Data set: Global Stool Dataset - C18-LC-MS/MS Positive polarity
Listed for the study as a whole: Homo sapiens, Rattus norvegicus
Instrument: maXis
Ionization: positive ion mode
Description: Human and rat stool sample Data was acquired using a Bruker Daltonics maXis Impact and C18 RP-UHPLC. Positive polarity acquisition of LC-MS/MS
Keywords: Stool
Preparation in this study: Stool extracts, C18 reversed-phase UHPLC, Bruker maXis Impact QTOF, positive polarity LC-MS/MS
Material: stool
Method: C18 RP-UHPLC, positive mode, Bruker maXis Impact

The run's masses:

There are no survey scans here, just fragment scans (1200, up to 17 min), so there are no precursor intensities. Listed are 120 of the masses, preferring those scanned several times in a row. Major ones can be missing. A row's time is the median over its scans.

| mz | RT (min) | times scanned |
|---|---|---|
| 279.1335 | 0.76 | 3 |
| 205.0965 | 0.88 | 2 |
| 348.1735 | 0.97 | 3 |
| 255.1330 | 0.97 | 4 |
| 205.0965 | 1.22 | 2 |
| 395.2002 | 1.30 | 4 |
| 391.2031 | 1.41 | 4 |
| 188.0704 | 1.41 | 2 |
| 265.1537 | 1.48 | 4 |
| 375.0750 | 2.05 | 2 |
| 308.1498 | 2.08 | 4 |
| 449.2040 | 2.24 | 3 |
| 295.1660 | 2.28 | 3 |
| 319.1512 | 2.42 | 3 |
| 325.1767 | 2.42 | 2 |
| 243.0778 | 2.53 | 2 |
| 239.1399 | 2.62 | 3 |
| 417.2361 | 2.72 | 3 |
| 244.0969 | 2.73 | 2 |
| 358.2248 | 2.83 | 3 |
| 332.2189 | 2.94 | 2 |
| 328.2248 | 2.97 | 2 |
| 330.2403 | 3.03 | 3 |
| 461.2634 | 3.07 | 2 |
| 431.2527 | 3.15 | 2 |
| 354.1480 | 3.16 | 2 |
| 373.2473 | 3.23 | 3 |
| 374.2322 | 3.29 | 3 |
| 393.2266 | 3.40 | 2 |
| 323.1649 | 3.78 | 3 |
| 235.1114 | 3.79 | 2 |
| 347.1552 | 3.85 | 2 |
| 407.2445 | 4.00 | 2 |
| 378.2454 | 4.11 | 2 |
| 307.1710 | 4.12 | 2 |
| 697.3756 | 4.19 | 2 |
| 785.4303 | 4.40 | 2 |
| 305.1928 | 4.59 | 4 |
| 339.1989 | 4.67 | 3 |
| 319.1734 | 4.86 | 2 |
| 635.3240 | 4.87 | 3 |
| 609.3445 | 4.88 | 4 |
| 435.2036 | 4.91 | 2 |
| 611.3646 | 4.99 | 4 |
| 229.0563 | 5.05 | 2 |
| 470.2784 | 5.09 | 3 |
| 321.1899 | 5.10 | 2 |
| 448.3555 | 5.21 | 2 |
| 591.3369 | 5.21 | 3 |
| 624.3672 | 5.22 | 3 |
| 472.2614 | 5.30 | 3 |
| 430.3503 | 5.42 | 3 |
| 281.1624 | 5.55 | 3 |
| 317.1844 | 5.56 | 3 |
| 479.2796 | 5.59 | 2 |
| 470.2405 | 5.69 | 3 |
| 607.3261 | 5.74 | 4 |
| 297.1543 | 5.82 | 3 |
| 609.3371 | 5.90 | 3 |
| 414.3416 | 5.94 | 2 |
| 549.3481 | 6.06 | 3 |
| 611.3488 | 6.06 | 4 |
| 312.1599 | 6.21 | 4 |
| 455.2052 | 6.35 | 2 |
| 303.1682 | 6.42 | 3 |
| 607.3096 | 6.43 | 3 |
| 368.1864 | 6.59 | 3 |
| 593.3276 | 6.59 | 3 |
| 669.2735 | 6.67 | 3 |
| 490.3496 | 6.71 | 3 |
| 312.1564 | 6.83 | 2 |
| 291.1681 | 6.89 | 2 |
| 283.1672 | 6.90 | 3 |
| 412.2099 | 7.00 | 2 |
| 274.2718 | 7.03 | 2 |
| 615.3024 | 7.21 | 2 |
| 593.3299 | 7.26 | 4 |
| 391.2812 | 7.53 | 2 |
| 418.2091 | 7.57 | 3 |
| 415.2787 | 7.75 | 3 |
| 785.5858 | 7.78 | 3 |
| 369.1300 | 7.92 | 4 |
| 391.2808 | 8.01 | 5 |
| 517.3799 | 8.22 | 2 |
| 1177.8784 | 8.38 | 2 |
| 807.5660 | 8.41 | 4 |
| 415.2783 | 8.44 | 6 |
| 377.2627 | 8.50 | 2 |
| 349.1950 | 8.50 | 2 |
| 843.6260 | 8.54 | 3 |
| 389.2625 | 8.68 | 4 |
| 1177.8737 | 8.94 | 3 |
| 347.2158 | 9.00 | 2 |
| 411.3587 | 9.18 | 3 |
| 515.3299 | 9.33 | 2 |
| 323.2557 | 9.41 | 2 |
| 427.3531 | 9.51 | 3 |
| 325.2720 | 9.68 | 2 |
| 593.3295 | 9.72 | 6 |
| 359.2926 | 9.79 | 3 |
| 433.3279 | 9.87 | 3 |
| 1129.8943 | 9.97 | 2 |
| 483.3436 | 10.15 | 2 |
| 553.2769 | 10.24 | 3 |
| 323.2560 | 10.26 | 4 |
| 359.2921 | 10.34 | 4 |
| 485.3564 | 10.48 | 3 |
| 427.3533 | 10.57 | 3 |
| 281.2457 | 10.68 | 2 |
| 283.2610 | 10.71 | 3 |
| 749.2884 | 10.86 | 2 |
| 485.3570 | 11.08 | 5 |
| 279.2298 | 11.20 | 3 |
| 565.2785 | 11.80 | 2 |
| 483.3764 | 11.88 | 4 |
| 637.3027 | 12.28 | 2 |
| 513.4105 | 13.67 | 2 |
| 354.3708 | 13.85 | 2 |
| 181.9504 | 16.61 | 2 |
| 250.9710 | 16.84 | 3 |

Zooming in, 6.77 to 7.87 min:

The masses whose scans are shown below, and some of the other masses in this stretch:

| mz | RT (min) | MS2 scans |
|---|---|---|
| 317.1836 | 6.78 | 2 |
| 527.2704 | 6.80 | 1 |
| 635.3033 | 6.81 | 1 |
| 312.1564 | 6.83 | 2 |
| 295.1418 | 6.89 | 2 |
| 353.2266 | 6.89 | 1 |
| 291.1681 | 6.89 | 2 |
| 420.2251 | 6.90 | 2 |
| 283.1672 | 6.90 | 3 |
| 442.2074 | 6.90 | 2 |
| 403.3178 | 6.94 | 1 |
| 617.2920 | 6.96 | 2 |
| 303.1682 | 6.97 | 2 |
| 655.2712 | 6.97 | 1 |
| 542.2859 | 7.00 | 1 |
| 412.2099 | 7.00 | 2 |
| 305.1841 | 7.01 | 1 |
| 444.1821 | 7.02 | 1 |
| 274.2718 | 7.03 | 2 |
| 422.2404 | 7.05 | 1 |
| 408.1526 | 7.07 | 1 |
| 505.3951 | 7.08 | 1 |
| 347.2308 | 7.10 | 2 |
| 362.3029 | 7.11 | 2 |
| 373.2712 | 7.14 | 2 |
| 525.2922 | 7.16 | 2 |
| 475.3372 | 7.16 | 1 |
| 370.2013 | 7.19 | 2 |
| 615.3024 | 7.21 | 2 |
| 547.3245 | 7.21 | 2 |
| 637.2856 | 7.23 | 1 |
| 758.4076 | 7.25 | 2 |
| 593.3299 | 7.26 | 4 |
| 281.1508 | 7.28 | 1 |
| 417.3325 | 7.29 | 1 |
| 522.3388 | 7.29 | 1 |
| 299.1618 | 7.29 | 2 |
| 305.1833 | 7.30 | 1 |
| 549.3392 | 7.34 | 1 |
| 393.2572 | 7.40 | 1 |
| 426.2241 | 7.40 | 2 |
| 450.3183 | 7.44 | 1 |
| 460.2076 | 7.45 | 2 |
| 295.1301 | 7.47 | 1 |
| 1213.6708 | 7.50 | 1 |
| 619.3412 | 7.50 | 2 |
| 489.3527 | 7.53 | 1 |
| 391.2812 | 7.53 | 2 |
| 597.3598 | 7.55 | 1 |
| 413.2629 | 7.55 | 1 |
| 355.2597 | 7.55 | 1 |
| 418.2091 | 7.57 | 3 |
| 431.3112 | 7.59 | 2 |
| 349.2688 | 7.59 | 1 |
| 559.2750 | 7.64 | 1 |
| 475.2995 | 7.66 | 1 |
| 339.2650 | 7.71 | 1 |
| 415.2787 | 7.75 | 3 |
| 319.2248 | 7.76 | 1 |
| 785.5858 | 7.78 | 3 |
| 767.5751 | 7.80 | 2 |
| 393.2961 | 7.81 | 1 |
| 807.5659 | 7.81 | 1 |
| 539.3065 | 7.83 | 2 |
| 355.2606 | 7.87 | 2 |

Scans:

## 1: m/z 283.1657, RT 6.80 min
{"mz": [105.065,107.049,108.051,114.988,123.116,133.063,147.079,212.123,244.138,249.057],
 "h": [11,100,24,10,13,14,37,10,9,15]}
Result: Tentative composition C19H23O2+. This scan alone may not settle the call. Estimated probability 0.77.
Annotated peaks:
- 147.079 C10H11O+
- 133.063 C9H9O+
- 123.116 C9H15+
- 107.049 C7H7O+

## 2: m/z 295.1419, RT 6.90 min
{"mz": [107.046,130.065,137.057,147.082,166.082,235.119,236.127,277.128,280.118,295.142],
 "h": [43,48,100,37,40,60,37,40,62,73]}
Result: Tentative composition C18H19N2O2+. Much of the strong signal is not assigned to this ion.

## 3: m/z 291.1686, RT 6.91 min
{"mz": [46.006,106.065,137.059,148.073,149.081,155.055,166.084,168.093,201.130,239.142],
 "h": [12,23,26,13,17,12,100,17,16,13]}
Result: Tentative composition C16H23N2O3+. Estimated probability 0.54.
Annotated peaks:
- 166.084 C9H12NO2+
- 137.059 C8H9O2+
- 106.065 C7H8N+

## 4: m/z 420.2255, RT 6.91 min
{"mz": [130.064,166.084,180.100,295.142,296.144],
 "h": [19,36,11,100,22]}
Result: Tentative composition C25H30N3O3+. Estimated probability 0.61.
Annotated peaks:
- 295.142 C18H19N2O2+
- 180.100 C10H14NO2+
- 166.084 C9H12NO2+
- 130.064 C9H8N+

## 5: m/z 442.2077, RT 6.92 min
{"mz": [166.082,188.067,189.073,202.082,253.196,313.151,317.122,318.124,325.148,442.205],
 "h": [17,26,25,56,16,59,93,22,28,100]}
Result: C25H29N3NaO3+; most likely C25H29N3O3 as [M+Na]+. No structure assigned. This scan alone may not settle the call. Estimated probability 0.72.
Annotated peaks:
- 442.205 C25H29N3NaO3+ precursor
- 325.148 C17H22N2NaO3+
- 317.122 C18H18N2NaO2+
- 202.082 C10H13NNaO2+
- 188.067 C9H11NNaO2+
- 166.082 C7H13NNaO2+

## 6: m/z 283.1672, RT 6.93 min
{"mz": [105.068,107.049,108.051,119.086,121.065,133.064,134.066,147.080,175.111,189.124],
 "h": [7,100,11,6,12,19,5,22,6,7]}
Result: Formula candidates: C19H23O2+, score 0.83. Assuming C19H23O2+: fragment formulas: 175.111 C12H15O+, 147.080 C10H11O+, 133.064 C9H9O+, 107.049 C7H7O+, 105.068 C8H9+.

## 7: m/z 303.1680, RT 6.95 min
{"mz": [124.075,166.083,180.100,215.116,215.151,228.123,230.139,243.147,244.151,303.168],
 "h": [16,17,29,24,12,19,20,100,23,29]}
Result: Ion formula C17H23N2O3+; adduct and structure open. Estimated probability 1.00. Class: Tetrapyrroles and derivatives.
Annotated peaks:
- 303.168 C17H23N2O3+ precursor
- 243.147 C15H19N2O+ loss of C2H4O2
- 230.139 C14H18N2O+•
- 228.123 C14H16N2O+•
- 215.116 C13H15N2O+ loss of C4H8O2
- 180.100 C10H14NO2+
- 124.075 C7H10NO+

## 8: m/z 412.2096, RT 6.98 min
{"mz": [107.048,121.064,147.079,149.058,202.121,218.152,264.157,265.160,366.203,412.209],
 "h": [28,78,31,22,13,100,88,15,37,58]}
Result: Ion formula C24H30NO5+; adduct and structure open. Estimated probability 0.99.
Annotated peaks:
- 412.209 C24H30NO5+ precursor
- 366.203 C23H28NO3+ loss of CH2O2
- 264.157 C15H22NO3+
- 218.152 C14H20NO+
- 202.121 C13H16NO+
- 149.058 C9H9O2+
- 147.079 C10H11O+
- 121.064 C8H9O+
- 107.048 C7H7O+

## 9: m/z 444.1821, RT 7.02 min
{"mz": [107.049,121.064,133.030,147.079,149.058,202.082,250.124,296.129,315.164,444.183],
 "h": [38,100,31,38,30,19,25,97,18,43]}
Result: Formula candidates: C24H30NO5S+, score 0.18. Fragments with one fitting formula: 107.049 C7H7O+.

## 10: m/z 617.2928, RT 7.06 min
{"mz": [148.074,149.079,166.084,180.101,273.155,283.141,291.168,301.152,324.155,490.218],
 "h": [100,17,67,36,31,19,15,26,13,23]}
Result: C34H41N4O7+; most likely C34H40N4O7 as [M+H]+. No structure assigned. Estimated probability 0.87. Class: Tetrapyrroles and derivatives. This scan alone may not settle the call.
Annotated peaks:
- 490.218 C29H32NO6+
- 301.152 C17H21N2O3+
- 291.168 C16H23N2O3+
- 283.141 C17H19N2O2+
- 180.101 C10H14NO2+
- 166.084 C7H10N4O+•
- 148.074 C9H10NO+
Possible structures for C34H40N4O7 [M+H]+ (probability):
- 13% CCC1=C(C)C(Cc2[nH]c(C3c4[nH]c(Cc5[nH]c(C=O)c(C)c5CC)c(C)c4C(=O)C3C(=O)O)c(CCC(=O)O)c2C)NC1=O (in silico)
- 87% something else

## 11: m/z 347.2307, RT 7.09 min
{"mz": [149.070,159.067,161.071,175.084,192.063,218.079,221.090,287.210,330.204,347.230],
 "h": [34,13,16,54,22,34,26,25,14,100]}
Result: C20H31N2O3+; most likely C20H30N2O3 as [M+H]+. No structure assigned. Estimated probability 0.89.
Annotated peaks:
- 347.230 C20H31N2O3+ precursor
- 330.204 C20H28NO3+ loss of NH3
- 287.210 C18H27N2O+ loss of C2H4O2
- 221.090 C11H13N2O3+
- 218.079 C12H12NO3+
- 192.063 C10H10NO3+
- 175.084 C10H11N2O+
- 159.067 C10H9NO+•
- 149.070 C8H9N2O+

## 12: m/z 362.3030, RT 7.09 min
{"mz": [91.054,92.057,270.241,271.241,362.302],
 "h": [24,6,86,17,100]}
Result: Ion formula C23H40NO2+; adduct and structure open. This scan alone may not settle the call. Estimated probability 0.95.
Annotated peaks:
- 362.302 C23H40NO2+ precursor
- 271.241 C20H31+ loss of C3H9NO2
- 270.241 C16H32NO2+ loss of C7H8
- 91.054 C7H7+

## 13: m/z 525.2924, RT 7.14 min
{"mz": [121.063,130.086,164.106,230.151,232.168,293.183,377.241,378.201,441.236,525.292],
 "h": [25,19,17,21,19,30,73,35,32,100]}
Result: Formula candidates: C30H41N2O6+, score 0.51. The first would be C30H40N2O6 as [M+H]+. Assuming C30H41N2O6+: fragments: 441.236 C25H33N2O5+, 377.241 C21H33N2O4+, 293.183 C16H25N2O3+, 232.168 C15H22NO+, 230.151 C15H20NO+, 164.106 C10H14NO+, 130.086 C6H12NO2+, 121.063 C8H9O+.

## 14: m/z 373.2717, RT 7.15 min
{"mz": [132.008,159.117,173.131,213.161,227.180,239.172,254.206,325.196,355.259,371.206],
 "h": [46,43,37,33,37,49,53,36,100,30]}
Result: Ion formula C24H37O3+; adduct and structure open.

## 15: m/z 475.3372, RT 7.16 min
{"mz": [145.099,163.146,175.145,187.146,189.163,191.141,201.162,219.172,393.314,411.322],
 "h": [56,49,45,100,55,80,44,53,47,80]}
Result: Ion formula C29H47O5+; adduct and structure open. Estimated probability 0.95.
Annotated peaks:
- 411.322 C28H43O2+ loss of CH2O2 + H2O
- 393.314 C28H41O+
- 219.172 C15H23O+
- 201.162 C15H21+
- 191.141 C13H19O+
- 189.163 C14H21+
- 187.146 C14H19+
- 145.099 C11H13+

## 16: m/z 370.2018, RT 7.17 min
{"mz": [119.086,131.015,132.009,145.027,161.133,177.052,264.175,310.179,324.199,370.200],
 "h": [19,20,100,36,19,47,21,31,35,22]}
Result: Tentative composition C19H32NO4S+. This scan alone may not settle the call. Estimated probability 0.87.
Annotated peaks:
- 370.200 C19H32NO4S+ precursor
- 324.199 C18H30NO2S+ loss of CH2O2
- 264.175 C16H26NS+
- 177.052 C10H9O3+
- 145.027 C9H5O2+
- 132.009 C4H6NO2S+
- 131.015 C5H7O2S+
- 119.086 C9H11+

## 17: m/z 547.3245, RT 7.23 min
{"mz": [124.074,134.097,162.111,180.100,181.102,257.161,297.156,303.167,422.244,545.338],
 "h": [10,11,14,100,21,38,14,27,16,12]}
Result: Tentative composition C32H43N4O4+. Estimated probability 0.58.
Annotated peaks:
- 422.244 C30H32NO+
- 303.167 C17H23N2O3+
- 297.156 C18H21N2O2+
- 180.100 C10H14NO2+
- 162.111 C7H16NO3+
- 124.074 C7H10NO+

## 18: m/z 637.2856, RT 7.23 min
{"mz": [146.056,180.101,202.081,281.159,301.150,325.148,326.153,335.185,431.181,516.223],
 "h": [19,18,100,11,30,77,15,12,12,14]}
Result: No confident match or formula.

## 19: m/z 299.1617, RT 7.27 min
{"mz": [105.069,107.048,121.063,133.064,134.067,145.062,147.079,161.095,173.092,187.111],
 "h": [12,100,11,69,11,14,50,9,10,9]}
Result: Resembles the [M+H-H2O]+ spectrum of Enterodiol (OCC(Cc1cccc(O)c1)C(CO)Cc1cccc(O)c1, m/z 285.1485); the precursor differs by +CH2. Ion formula C19H23O3+. The formula is firmer than the structure.
Annotated peaks:
- 187.111 C13H15O+
- 161.095 C11H13O+
- 147.079 C10H11O+
- 133.064 C9H9O+
- 121.063 C8H9O+
- 107.048 C7H7O+
- 105.069 C8H9+

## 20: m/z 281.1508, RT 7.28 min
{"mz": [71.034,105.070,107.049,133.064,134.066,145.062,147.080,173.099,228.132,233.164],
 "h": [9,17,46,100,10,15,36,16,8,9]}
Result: Ion formula C19H21O2+; adduct and structure open. Estimated probability 0.97.
Annotated peaks:
- 147.080 C10H11O+
- 133.064 C9H9O+
- 107.049 C7H7O+

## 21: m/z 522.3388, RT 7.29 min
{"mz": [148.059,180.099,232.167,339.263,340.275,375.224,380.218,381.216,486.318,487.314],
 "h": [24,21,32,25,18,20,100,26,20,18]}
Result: Tentative composition C29H48NO7+. Estimated probability 0.56.
Annotated peaks:
- 486.318 C29H44NO5+ loss of 2 H2O
- 380.218 C21H32O6+•
- 340.275 C24H36O+•
- 232.167 C15H22NO+
- 148.059 C5H10NO4+

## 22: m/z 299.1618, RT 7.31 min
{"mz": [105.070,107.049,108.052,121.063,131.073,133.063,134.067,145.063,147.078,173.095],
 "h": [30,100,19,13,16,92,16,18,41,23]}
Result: Ion formula C19H23O3+; adduct and structure open. This scan alone may not settle the call. Estimated probability 0.98.
Annotated peaks:
- 173.095 C12H13O+
- 133.063 C9H9O+
- 121.063 C8H9O+
- 107.049 C7H7O+
- 105.070 C8H9+

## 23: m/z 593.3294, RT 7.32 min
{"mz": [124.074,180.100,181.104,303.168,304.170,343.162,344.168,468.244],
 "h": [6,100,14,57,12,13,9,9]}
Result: [M+H]+ of C33H44N4O6; best candidate, uncertain: Urobilinogen, CCC1=C(C)C(Cc2[nH]c(Cc3[nH]c(CC4NC(=O)C(C)=C4CC)c(C)c3CCC(=O)O)c(CCC(=O)O)c2C)NC1=O. Estimated probability 0.69. Class: Tetrapyrroles and derivatives.
Annotated peaks:
- 468.244 C26H34N3O5+
- 343.162 C19H23N2O4+
- 303.168 C17H23N2O3+
- 180.100 C10H14NO2+
- 124.074 C7H10NO+
Possible structures for C33H44N4O6 [M+H]+ (probability):
- 69% Urobilinogen, CCC1=C(C)C(Cc2[nH]c(Cc3[nH]c(CC4NC(=O)C(C)=C4CC)c(C)c3CCC(=O)O)c(CCC(=O)O)c2C)NC1=O
- 6% CCC1=C(C)C(Cc2[nH]c(Cc3[nH]c(CC4NC(=O)C(CC)=C4C)c(C)c3CCC(=O)O)c(CCC(=O)O)c2C)NC1=O
- 25% something else

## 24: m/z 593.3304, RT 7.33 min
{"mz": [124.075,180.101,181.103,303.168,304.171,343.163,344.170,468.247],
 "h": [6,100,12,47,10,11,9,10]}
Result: [M+H]+ of C33H44N4O6; best candidate, uncertain: Urobilinogen, CCC1=C(C)C(Cc2[nH]c(Cc3[nH]c(CC4NC(=O)C(C)=C4CC)c(C)c3CCC(=O)O)c(CCC(=O)O)c2C)NC1=O. Estimated probability 0.65. Class: Tetrapyrroles and derivatives.
Annotated peaks:
- 468.247 C26H34N3O5+
- 343.163 C19H23N2O4+
- 303.168 C17H23N2O3+
- 180.101 C10H14NO2+
- 124.075 C7H10NO+
Possible structures for C33H44N4O6 [M+H]+ (probability):
- 65% Urobilinogen, CCC1=C(C)C(Cc2[nH]c(Cc3[nH]c(CC4NC(=O)C(C)=C4CC)c(C)c3CCC(=O)O)c(CCC(=O)O)c2C)NC1=O
- 6% CCC1=C(C)C(Cc2[nH]c(Cc3[nH]c(CC4NC(=O)C(CC)=C4C)c(C)c3CCC(=O)O)c(CCC(=O)O)c2C)NC1=O
- 29% something else

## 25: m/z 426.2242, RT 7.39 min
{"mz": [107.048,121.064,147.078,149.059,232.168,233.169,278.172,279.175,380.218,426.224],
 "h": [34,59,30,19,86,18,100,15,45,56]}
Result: C25H32NO5+; most likely C25H31NO5 as [M+H]+. No structure assigned. Estimated probability 0.73.
Annotated peaks:
- 426.224 C25H32NO5+ precursor
- 380.218 C24H30NO3+ loss of CH2O2
- 278.172 C16H24NO3+
- 232.168 C15H22NO+
- 149.059 C9H9O2+
- 147.078 C10H11O+
- 121.064 C8H9O+
- 107.048 C7H7O+

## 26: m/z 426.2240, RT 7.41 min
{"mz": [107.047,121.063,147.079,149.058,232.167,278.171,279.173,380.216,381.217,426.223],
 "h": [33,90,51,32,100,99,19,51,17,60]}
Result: C25H32NO5+; most likely C25H31NO5 as [M+H]+. No structure assigned. Estimated probability 0.72.
Annotated peaks:
- 426.223 C25H32NO5+ precursor
- 232.167 C15H22NO+
- 149.058 C9H9O2+
- 147.079 C10H11O+
- 121.063 C8H9O+
- 107.047 C7H7O+

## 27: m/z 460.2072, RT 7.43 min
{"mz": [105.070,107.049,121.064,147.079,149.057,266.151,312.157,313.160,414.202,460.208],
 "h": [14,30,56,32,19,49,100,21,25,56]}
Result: Tentative composition C28H30NO5+. Estimated probability 0.70.
Annotated peaks:
- 460.208 C28H30NO5+ precursor
- 414.202 C27H28NO3+ loss of CH2O2
- 312.157 C19H22NO3+
- 266.151 C18H20NO+
- 147.079 C10H11O+
- 121.064 C8H9O+
- 107.049 C7H7O+
- 105.070 C8H9+

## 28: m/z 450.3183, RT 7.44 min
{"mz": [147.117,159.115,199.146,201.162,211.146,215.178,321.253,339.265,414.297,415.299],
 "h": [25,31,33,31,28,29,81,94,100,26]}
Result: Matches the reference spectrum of glycodeoxycholic acid. Formula C26H43NO5, ion [M+H]+, structure CC(CCC(=O)NCC(=O)O)C1CCC2C3CCC4CC(O)CCC4(C)C3CC(O)C12C. Belongs to Lipids and lipid-like molecules / Steroids and steroid derivatives.
Annotated peaks:
- 414.297 C26H40NO3+ loss of 2 H2O
- 339.265 C24H35O+
- 215.178 C16H23+
- 211.146 C16H19+
- 201.162 C15H21+
- 199.146 C15H19+
- 159.115 C12H15+

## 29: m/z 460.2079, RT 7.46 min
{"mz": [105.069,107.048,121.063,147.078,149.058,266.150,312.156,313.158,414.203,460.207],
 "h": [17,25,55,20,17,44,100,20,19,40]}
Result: Tentative composition C28H30NO5+. Estimated probability 0.70.
Annotated peaks:
- 460.207 C28H30NO5+ precursor
- 414.203 C27H28NO3+ loss of CH2O2
- 312.156 C19H22NO3+
- 266.150 C15H22O4+•
- 149.058 C9H9O2+
- 147.078 C10H11O+
- 121.063 C8H9O+
- 107.048 C7H7O+
- 105.069 C8H9+

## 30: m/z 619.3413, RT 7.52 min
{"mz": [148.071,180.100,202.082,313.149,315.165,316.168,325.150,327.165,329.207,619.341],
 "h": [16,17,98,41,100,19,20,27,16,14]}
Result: [M+Na]+ of C33H48N4O6; best candidate, uncertain: Stercobilinogen, CCC1C(=O)NC(Cc2[nH]c(Cc3[nH]c(CC4NC(=O)C(C)C4CC)c(C)c3CCC(=O)O)c(CCC(=O)O)c2C)C1C. Estimated probability 0.68. Class: Tetrapyrroles and derivatives.
Annotated peaks:
- 619.341 C33H48N4NaO6+ precursor
- 180.100 C10H14NO2+
Possible structures for C33H48N4O6 [M+Na]+ (probability):
- 68% Stercobilinogen, CCC1C(=O)NC(Cc2[nH]c(Cc3[nH]c(CC4NC(=O)C(C)C4CC)c(C)c3CCC(=O)O)c(CCC(=O)O)c2C)C1C
- 32% something else

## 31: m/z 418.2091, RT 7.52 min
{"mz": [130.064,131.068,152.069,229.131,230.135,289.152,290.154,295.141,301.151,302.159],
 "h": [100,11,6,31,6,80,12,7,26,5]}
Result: C25H28N3O3+; most likely C25H27N3O3 as [M+H]+. No structure assigned. Estimated probability 0.87.
Annotated peaks:
- 301.151 C17H21N2O3+
- 295.141 C18H19N2O2+
- 289.152 C16H21N2O3+
- 229.131 C14H17N2O+
- 152.069 C8H10NO2+
- 130.064 C9H8N+

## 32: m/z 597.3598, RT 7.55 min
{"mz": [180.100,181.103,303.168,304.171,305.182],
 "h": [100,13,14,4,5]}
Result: Comes out with scan 30, and the two masses fit one molecule, C33H48N4O6, as [M+Na]+ there and [M+H]+ here. [M+H]+ of C33H48N4O6, probably Stercobilinogen, CCC1C(=O)NC(Cc2[nH]c(Cc3[nH]c(CC4NC(=O)C(C)C4CC)c(C)c3CCC(=O)O)c(CCC(=O)O)c2C)C1C. Estimated probability 0.70. Class: Tetrapyrroles and derivatives.
Annotated peaks:
- 305.182 C17H25N2O3+
- 303.168 C17H23N2O3+
- 180.100 C10H14NO2+
Possible structures for C33H48N4O6 [M+H]+ (probability):
- 70% Stercobilinogen, CCC1C(=O)NC(Cc2[nH]c(Cc3[nH]c(CC4NC(=O)C(C)C4CC)c(C)c3CCC(=O)O)c(CCC(=O)O)c2C)C1C
- 30% something else

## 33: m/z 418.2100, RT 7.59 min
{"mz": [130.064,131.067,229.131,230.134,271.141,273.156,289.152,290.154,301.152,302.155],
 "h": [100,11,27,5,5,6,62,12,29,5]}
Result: C25H28N3O3+; most likely C25H27N3O3 as [M+H]+. No structure assigned. Estimated probability 0.88.
Annotated peaks:
- 301.152 C17H21N2O3+
- 289.152 C16H21N2O3+
- 271.141 C16H19N2O2+
- 229.131 C14H17N2O+
- 130.064 C9H8N+

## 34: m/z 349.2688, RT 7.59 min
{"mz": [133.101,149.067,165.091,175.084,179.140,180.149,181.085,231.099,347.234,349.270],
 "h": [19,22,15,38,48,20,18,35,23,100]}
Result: Fragments with one fitting formula: 133.101 C10H13+.

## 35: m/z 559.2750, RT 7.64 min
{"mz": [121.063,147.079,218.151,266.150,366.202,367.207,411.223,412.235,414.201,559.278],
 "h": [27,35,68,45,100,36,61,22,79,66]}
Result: Unknown.

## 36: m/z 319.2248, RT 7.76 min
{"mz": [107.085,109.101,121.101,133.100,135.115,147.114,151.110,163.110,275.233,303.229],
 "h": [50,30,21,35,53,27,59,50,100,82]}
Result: C20H31O3+; most likely C20H30O3 as [M+H]+. No structure assigned.

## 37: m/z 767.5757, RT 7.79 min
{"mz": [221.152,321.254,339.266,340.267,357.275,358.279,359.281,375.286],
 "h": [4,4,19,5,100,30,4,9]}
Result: C48H79O7+; most likely C48H78O7 as [M+H]+. No structure assigned. Estimated probability 0.90. Class: Steroids and steroid derivatives.
Annotated peaks:
- 375.286 C24H39O3+
- 357.275 C24H37O2+
- 339.266 C24H35O+
- 321.254 C24H33+
- 221.152 C14H21O2+
Possible structures for C48H78O7 [M+H]+ (probability):
- 12% CC(CCC(=O)OC1CCC2(C)C(C1)CC(O)C1C2CCC2(C)C(C(C)CCC(=O)O)CCC12)C1CCC2C3C(O)CC4CC(O)CCC4(C)C3CCC12C
- 8% CC(CCC(=O)OC1CCC2(C)C(CCC3C2CC(O)C2(C)C(C(C)CCC(=O)O)CCC32)C1)C1CCC2C3CCC4CC(O)CCC4(C)C3CC(O)C12C
- 3% CC(CCC(=O)O)C1CCC2C3C(O)CC4CC(OC(=O)CCC(C)C5CCC6C7CCC8CC(O)CCC8(C)C7CC(O)C56C)CCC4(C)C3CCC12C
- 3% CC(CCC(=O)OC1CCC2(C)C(C1)CC(O)C1C2CCC2(C)C(C(C)CCC(=O)O)CCC12)C1CCC2C3CC(O)C4CC(O)CCC4(C)C3CCC12C
- 3% CC(CCC(=O)OC1CC2CC(O)CCC2(C)C2CCC3(C)C(C(C)CCC(=O)O)CCC3C12)C1CCC2C3C(O)CC4CC(O)CCC4(C)C3CCC12C
- 71% something else

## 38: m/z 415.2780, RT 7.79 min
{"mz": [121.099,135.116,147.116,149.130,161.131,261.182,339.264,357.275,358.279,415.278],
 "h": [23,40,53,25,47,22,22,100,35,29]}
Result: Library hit: Deoxycholic acid; C24H40O4; [M+Na]+; CC(CCC(=O)O)C1CCC2C3CCC4CC(O)CCC4(C)C3CC(O)C12C. Could also be CC(CCC(=O)O)C1CCC2C3CCC4C(O)C(O)CCC4(C)C3CCC12C. Belongs to Lipids and lipid-like molecules > Steroids and steroid derivatives.
Annotated peaks:
- 415.278 C24H40NaO4+ precursor
- 261.182 C17H25O2+
- 161.131 C12H17+
- 147.116 C11H15+
- 135.116 C10H15+

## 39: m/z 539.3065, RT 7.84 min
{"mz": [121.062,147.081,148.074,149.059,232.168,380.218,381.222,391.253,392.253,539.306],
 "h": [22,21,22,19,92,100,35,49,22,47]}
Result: C31H43N2O6+; most likely C31H42N2O6 as [M+H]+. No structure assigned. Estimated probability 0.89. Class: Carboxylic acids and derivatives.
Annotated peaks:
- 380.218 C24H30NO3+
- 232.168 C15H22NO+
- 149.059 C9H9O2+
- 148.074 C9H10NO+

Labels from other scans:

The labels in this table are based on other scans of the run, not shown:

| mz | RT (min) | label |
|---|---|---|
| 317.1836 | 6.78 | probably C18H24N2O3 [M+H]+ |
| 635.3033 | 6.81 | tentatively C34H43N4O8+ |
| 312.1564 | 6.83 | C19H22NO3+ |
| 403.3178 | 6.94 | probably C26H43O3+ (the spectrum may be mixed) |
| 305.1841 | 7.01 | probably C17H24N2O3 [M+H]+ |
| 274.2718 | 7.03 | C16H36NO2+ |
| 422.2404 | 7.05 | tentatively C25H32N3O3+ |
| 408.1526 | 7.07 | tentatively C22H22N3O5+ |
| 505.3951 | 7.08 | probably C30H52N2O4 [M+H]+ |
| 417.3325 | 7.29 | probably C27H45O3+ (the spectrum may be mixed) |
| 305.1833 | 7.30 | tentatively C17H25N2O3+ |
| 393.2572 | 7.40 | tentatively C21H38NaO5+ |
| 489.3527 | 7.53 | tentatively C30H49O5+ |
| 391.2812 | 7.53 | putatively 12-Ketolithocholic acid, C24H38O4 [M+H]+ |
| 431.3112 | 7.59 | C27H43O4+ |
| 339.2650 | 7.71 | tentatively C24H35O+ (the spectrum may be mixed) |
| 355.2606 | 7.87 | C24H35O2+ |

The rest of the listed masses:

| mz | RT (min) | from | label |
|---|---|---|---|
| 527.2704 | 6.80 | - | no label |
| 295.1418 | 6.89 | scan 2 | tentatively C18H19N2O2+ (the spectrum may be mixed) |
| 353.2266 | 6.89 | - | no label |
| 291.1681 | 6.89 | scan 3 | tentatively C16H23N2O3+ |
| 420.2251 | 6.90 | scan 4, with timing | probably [M+H]+ of the molecule that gives 442.2074 (C25H29N3O3) |
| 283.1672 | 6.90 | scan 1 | tentatively C19H23O2+ |
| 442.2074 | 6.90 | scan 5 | probably C25H29N3O3 [M+Na]+ |
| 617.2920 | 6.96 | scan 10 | probably C34H40N4O7 [M+H]+ |
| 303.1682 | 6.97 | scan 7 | C17H23N2O3+ |
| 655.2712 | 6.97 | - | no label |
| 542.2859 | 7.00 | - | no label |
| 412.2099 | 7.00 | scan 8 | C24H30NO5+ |
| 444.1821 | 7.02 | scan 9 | no label |
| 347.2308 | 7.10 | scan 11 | probably C20H30N2O3 [M+H]+ |
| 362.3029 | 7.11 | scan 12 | probably C23H40NO2+ |
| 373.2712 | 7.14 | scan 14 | probably C24H37O3+ |
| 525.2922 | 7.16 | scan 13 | no label |
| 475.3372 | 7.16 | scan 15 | C29H47O5+ |
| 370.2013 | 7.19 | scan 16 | tentatively C19H32NO4S+ |
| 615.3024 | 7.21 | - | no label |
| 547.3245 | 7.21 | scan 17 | tentatively C32H43N4O4+ |
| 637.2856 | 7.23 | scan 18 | no label |
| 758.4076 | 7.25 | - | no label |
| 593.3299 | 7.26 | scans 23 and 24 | tentatively Urobilinogen, C33H44N4O6 [M+H]+ |
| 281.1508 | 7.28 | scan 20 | C19H21O2+ |
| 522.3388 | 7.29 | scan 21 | tentatively C29H48NO7+ |
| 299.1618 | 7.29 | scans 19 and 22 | C19H23O3+ |
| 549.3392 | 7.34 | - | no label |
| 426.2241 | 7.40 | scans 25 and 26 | probably C25H31NO5 [M+H]+ |
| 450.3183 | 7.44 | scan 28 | putatively glycodeoxycholic acid, C26H43NO5 [M+H]+ |
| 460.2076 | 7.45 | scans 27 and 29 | tentatively C28H30NO5+ |
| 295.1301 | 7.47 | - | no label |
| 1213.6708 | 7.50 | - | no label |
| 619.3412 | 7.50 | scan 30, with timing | probably [M+Na]+ of the molecule that gives 597.3598 (likely Stercobilinogen) |
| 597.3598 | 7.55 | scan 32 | likely Stercobilinogen, C33H48N4O6 [M+H]+ |
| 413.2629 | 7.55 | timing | probably [M+Na]+ of the molecule that gives 391.2812 (putatively 12-Ketolithocholic acid) |
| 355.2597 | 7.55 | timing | probably [M+H-2H2O]+ of the molecule that gives 391.2812 (putatively 12-Ketolithocholic acid) |
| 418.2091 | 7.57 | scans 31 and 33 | probably C25H27N3O3 [M+H]+ |
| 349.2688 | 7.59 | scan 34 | no label |
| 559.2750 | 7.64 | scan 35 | no label |
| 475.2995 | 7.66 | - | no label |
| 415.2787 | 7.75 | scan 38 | putatively Deoxycholic acid or an isomer, C24H40O4 [M+Na]+ |
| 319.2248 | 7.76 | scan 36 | probably C20H30O3 [M+H]+ |
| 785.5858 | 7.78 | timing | probably [2M+H]+ of the molecule that gives 415.2787 (putatively Deoxycholic acid or an isomer) |
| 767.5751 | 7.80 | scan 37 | probably C48H78O7 [M+H]+ |
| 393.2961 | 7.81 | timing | probably [M+H]+ of the molecule that gives 415.2787 (putatively Deoxycholic acid or an isomer) |
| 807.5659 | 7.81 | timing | probably [2M+Na]+ of the molecule that gives 415.2787 (putatively Deoxycholic acid or an isomer) |
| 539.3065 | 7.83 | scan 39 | probably C31H42N2O6 [M+H]+ |

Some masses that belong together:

- At 6.90 min, 2 masses probably come from one molecule, C25H29N3O3: 442.2074 [M+Na]+ and 420.2251 [M+H]+.
- At 7.53 min, 3 masses probably come from one molecule, putatively 12-Ketolithocholic acid (C24H38O4): 391.2812 [M+H]+, 413.2629 [M+Na]+ and 355.2597 [M+H-2H2O]+.
- At 7.55 min, 2 masses probably come from one molecule, likely Stercobilinogen (C33H48N4O6): 597.3598 [M+H]+ and 619.3412 [M+Na]+.
- At 7.75 min, 4 masses probably come from one molecule, putatively Deoxycholic acid or an isomer (C24H40O4): 415.2787 [M+Na]+, 393.2961 [M+H]+, 785.5858 [2M+H]+ and 807.5659 [2M+Na]+.